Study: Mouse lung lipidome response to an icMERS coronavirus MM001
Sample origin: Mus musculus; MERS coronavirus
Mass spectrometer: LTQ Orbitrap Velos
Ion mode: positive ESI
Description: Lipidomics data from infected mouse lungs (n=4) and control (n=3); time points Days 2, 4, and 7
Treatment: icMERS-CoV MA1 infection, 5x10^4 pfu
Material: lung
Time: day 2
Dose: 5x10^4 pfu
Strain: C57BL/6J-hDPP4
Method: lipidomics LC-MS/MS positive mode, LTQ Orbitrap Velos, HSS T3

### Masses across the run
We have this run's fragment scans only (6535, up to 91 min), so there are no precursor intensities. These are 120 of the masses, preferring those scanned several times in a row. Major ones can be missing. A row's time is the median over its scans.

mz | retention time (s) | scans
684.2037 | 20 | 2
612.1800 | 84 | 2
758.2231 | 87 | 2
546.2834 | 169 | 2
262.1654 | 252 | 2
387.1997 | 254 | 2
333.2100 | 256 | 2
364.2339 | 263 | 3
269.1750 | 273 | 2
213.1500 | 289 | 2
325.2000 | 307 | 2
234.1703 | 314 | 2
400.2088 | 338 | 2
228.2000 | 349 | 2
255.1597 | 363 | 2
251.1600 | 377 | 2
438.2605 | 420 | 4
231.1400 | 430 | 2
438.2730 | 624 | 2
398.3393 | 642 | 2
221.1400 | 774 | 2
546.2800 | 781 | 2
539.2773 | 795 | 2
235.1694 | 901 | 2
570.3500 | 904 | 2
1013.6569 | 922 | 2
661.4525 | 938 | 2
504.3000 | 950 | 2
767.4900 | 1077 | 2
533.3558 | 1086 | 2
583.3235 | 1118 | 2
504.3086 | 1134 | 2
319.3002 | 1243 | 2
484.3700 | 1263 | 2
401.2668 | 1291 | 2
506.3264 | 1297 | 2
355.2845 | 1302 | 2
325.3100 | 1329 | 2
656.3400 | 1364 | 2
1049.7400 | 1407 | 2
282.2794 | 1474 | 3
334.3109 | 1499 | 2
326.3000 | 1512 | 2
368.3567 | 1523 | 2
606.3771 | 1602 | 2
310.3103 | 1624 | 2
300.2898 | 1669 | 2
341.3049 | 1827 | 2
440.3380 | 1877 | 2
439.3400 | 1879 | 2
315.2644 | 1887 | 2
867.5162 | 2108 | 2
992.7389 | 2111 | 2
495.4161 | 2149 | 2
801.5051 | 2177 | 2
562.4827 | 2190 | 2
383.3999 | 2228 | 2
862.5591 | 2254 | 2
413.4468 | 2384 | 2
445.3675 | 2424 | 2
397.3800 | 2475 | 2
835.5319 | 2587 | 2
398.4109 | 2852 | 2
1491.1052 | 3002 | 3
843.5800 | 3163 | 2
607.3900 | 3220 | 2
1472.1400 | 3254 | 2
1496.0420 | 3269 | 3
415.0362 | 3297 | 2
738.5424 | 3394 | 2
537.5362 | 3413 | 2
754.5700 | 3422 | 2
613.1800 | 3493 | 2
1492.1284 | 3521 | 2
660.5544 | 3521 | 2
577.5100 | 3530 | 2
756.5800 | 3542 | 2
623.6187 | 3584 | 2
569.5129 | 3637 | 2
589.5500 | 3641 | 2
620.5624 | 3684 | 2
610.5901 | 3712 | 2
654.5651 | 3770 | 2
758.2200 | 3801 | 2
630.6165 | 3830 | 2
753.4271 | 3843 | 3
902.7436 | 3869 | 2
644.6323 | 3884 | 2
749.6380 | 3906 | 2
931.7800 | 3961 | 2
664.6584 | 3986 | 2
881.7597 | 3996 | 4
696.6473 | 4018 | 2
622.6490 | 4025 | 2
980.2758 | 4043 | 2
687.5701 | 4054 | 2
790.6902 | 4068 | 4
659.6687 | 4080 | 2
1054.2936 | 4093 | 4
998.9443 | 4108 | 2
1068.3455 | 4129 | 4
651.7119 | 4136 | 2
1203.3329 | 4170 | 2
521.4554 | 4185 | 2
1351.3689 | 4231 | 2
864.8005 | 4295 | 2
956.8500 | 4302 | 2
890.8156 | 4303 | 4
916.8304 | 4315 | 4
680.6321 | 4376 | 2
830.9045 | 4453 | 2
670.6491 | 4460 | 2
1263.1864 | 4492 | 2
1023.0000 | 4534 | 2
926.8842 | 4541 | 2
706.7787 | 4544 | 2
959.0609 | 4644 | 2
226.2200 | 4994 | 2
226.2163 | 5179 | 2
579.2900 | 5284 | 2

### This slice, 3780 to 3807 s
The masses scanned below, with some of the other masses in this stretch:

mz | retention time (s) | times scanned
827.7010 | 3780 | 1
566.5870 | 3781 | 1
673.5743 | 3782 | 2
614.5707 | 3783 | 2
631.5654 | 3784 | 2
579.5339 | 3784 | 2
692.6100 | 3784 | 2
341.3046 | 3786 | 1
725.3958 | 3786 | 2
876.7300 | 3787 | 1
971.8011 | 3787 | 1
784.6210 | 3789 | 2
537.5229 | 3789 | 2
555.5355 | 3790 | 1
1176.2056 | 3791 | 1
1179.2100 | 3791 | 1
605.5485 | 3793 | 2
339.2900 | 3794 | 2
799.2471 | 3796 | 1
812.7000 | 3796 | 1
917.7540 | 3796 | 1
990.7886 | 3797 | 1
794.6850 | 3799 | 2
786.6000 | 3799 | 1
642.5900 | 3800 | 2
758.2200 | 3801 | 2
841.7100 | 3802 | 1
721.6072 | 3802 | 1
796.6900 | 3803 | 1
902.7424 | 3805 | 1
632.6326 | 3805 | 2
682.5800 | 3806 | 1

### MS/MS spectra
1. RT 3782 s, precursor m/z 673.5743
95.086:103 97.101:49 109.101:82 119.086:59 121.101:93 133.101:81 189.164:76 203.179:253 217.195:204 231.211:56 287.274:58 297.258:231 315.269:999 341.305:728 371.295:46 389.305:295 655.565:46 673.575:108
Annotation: Ion C43H77O5+, likely [M+H]+ of C43H76O5; structure open. Confidence 0.99. Likely class: Glycerolipids.
Fragment ions:
95.086 = C7H11+
97.101 = C7H13+
109.101 = C8H13+
119.086 = C9H11+
121.101 = C9H13+
133.101 = C10H13+
189.164 = C14H21+
203.179 = C15H23+
217.195 = C16H25+
231.211 = C17H27+
287.274 = C21H35+
297.258 = C22H33+
315.269 = C22H35O+
341.305 = C21H41O3+
371.295 = C25H39O2+
389.305 = C25H41O3+
655.565 = C43H75O4+ (loss of H2O)
673.575 = C43H77O5+ (precursor)

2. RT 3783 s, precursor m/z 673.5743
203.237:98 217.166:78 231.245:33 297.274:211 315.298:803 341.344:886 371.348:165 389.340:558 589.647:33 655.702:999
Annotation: Composition C43H77O5+; not identified further. This scan alone may not settle the call. Much of the strong signal is not assigned to this ion.

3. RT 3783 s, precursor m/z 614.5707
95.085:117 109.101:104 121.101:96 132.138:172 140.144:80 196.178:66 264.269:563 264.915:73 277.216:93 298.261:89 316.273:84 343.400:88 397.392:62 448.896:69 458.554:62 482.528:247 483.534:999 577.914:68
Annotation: Best ion formula, uncertain: C37H76NO5+. Confidence 0.71.
Fragment ions:
95.085 = C7H11+
109.101 = C8H13+
121.101 = C9H13+
264.269 = C18H34N+
277.216 = C18H29O2+
482.528 = C32H68NO+

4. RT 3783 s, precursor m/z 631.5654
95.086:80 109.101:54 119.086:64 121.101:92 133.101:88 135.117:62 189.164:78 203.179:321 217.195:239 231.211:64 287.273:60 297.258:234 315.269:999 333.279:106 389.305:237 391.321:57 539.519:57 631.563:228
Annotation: Composition C41H75O4+; not identified further. Confidence 0.93. Likely class: Glycerolipids.
Fragment ions:
95.086 = C7H11+
109.101 = C8H13+
119.086 = C9H11+
121.101 = C9H13+
133.101 = C10H13+
135.117 = C10H15+
189.164 = C14H21+
203.179 = C15H23+
217.195 = C16H25+
231.211 = C17H27+
287.273 = C21H35+
297.258 = C22H33+
315.269 = C22H35O+
333.279 = C22H37O2+
389.305 = C25H41O3+
391.321 = C25H43O3+
539.519 = C38H67O+ (loss of C3H8O3)
631.563 = C41H75O4+ (precursor)

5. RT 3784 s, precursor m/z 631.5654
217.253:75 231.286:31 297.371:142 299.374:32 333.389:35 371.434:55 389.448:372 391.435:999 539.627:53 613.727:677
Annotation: Composition C41H75O4+; not identified further. This scan alone may not settle the call. Much of the strong signal is not assigned to this ion.

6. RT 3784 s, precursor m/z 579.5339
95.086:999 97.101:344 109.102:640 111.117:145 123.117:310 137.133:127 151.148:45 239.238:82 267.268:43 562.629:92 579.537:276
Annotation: Best ion formula, uncertain: C37H71O4+.
Fragment ions:
95.086 = C7H11+
97.101 = C7H13+
109.102 = C8H13+
111.117 = C8H15+
123.117 = C9H15+
137.133 = C10H17+
151.148 = C11H19+
239.238 = C16H31O+
267.268 = C18H35O+
579.537 = C37H71O4+ (precursor)

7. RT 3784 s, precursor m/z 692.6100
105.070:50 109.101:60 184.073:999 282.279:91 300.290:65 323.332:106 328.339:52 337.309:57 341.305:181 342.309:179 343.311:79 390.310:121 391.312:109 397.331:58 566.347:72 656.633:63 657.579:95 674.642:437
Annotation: Low-mass fragments fit 109.101 C8H13+, 105.070 C8H9+.

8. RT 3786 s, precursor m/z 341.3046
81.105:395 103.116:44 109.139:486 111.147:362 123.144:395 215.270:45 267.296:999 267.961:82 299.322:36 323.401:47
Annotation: Composition C21H41O3+; not identified further. This scan alone may not settle the call. Much of the strong signal is not assigned to this ion.

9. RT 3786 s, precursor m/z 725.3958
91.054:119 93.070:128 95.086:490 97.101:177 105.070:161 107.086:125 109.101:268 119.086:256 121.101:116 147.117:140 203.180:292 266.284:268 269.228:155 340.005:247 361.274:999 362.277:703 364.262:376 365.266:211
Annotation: Low-mass fragments fit 147.117 C11H15+, 121.101 C9H13+, 119.086 C9H11+, 109.101 C8H13+, 107.086 C8H11+, 105.070 C8H9+, 97.101 C7H13+, 95.086 C7H11+, 93.070 C7H9+, 91.054 C7H7+.

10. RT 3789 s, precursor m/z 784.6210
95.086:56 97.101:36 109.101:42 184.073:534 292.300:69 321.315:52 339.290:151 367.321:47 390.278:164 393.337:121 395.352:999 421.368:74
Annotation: Ion C45H87NO7P+, likely [M+H]+ of C45H86NO7P; structure open. Confidence 0.95. Likely class: Glycerophospholipids.
Fragment ions:
95.086 = C7H11+
109.101 = C8H13+
184.073 = C5H15NO4P+
292.300 = C20H38N+
321.315 = C22H41O+
339.290 = C21H39O3+
367.321 = C23H43O3+
393.337 = C25H45O3+
395.352 = C25H47O3+
421.368 = C27H49O3+

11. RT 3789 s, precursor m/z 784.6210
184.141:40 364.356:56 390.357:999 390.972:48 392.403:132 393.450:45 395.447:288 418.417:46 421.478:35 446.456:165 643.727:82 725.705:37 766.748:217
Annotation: Ion C45H87NO7P+, likely [M+H]+ of C45H86NO7P; structure open. Confidence 0.91. Likely class: Glycerophospholipids. This scan alone may not settle the call.
Fragment ions:
364.356 = C24H46NO+
390.357 = C22H48NO4+

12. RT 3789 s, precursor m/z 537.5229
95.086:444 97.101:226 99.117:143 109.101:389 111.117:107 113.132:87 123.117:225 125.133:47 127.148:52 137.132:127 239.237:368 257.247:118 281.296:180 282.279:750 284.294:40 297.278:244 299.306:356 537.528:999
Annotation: Low-mass fragments fit 137.132 C10H17+, 127.148 C9H19+, 125.133 C9H17+, 123.117 C9H15+, 113.132 C8H17+, 111.117 C8H15+, 109.101 C8H13+, 99.117 C7H15+, 97.101 C7H13+, 95.086 C7H11+.

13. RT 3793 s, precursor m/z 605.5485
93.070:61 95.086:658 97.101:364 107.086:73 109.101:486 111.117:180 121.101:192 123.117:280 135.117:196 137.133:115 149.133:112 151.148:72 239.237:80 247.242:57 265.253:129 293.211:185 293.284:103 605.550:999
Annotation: Ion C39H73O4+, likely [M+H-H2O]+ of C39H74O5; structure open. Confidence 0.94. Likely class: Glycerolipids.
Fragment ions:
93.070 = C7H9+
95.086 = C7H11+
97.101 = C7H13+
107.086 = C8H11+
109.101 = C8H13+
111.117 = C8H15+
121.101 = C9H13+
123.117 = C9H15+
135.117 = C10H15+
137.133 = C10H17+
149.133 = C11H17+
151.148 = C11H19+
239.237 = C16H31O+
247.242 = C18H31+
265.253 = C18H33O+
293.211 = C18H29O3+
293.284 = C20H37O+
605.550 = C39H73O4+ (precursor)

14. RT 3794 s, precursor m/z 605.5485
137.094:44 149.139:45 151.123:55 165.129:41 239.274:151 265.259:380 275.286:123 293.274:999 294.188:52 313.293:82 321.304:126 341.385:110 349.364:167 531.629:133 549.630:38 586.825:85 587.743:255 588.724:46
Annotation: Composition C39H73O4+; not identified further. This scan alone may not settle the call.

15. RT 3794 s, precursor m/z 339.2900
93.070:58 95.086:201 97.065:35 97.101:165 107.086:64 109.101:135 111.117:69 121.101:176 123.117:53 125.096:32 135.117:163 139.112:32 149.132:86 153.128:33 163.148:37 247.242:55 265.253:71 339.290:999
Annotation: Ion C21H39O3+, likely [M+H-H2O]+ of C21H40O4; structure open. Confidence 0.84.
Fragment ions:
93.070 = C7H9+
95.086 = C7H11+
97.065 = C6H9O+
97.101 = C7H13+
107.086 = C8H11+
109.101 = C8H13+
111.117 = C8H15+
121.101 = C9H13+
123.117 = C9H15+
125.096 = C8H13O+
135.117 = C10H15+
139.112 = C9H15O+
149.132 = C11H17+
153.128 = C10H17O+
163.148 = C12H19+
247.242 = C18H31+ (loss of C3H8O3)
265.253 = C18H33O+ (loss of C3H6O2)
339.290 = C21H39O3+ (precursor)

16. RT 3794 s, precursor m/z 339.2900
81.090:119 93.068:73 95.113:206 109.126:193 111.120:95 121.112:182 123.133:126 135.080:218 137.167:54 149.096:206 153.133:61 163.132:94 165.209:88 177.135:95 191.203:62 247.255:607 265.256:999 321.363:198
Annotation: Best ion formula, uncertain: C21H39O3+. Much of the strong signal is not assigned to this ion.

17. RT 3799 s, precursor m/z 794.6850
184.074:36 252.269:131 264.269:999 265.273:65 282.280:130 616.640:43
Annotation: Ion C48H92NO7+, likely [M+H-H2O]+ of C48H93NO8; structure open. Confidence 0.99. Likely class: Sphingolipids.
Fragment ions:
252.269 = C17H34N+
264.269 = C18H34N+
282.280 = C18H36NO+
616.640 = C42H82NO+

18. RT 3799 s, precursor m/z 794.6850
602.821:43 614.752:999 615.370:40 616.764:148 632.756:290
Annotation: Composition C48H92NO7+; not identified further. This scan alone may not settle the call. Much of the strong signal is not assigned to this ion.

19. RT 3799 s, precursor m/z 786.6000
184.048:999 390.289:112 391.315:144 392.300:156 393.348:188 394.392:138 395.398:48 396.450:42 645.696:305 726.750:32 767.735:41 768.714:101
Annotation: Best ion formula, uncertain: C44H85NO8P+. Much of the strong signal is not assigned to this ion.

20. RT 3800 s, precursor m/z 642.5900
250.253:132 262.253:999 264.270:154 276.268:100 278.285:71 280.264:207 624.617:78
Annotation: Candidate ion formulas, none certain: C41H76N3O2+ 0.56. If C41H76N3O2+: assigned ions: 280.264 C18H34NO+, 278.285 C19H36N+, 276.268 C19H34N+, 264.270 C18H34N+, 262.253 C18H32N+, 250.253 C17H32N+.

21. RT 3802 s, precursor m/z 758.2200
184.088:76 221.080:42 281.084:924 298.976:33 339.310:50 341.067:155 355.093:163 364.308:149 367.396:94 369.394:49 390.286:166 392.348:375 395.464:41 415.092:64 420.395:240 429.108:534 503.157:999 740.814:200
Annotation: Likely siloxane background ion. This scan alone may not settle the call. Confidence 0.93.

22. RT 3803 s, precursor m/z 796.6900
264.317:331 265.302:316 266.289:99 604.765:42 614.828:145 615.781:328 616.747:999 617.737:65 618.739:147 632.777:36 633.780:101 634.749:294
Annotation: Best ion formula, uncertain: C48H92NO7+. The selected precursor is its M+2 isotope peak.

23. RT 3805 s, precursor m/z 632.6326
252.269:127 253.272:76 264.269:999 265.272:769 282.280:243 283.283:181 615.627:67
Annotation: Fragments are those of a ceramide. Mass fits Cer 18:1;O2/24:0, C42H83NO3, as [M+H-H2O]+.
Fragment ions:
252.269 = C17H34N+
264.269 = C18H34N+
282.280 = C18H36NO+

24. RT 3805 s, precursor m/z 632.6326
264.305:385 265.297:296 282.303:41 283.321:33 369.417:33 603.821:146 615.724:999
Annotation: Composition C42H82NO2+; not identified further. This scan alone may not settle the call. Much of the strong signal is not assigned to this ion.

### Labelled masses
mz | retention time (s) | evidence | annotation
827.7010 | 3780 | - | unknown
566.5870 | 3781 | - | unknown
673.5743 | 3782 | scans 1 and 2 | probably C43H76O5 [M+H]+
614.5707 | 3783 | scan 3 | tentatively C37H76NO5+
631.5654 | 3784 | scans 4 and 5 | C41H75O4+
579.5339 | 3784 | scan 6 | tentatively C37H71O4+
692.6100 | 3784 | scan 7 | unknown
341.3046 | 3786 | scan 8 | probably C21H41O3+ (the spectrum may be mixed)
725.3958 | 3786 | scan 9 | unknown
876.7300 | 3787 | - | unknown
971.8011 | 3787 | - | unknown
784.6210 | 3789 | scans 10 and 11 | probably C45H86NO7P [M+H]+
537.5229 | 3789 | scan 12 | unknown
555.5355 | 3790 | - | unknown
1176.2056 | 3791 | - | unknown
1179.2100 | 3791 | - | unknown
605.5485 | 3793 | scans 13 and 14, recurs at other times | probably C39H74O5 [M+H-H2O]+ (perhaps background, or a peak's tail)
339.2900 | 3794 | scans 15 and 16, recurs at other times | probably C21H40O4 [M+H-H2O]+ (perhaps background, or a peak's tail)
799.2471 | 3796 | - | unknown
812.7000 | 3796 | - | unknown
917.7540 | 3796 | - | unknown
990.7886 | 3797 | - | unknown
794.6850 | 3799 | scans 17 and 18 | probably C48H93NO8 [M+H-H2O]+
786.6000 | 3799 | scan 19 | tentatively C44H85NO8P+ (the spectrum may be mixed)
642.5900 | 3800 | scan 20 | unknown
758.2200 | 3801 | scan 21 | probably a siloxane background ion
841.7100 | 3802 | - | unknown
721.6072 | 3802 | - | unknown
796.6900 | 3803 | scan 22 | perhaps an isotope peak of C48H92NO7+
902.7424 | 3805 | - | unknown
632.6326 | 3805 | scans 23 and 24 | Cer 18:1;O2/24:0, C42H83NO3 [M+H-H2O]+
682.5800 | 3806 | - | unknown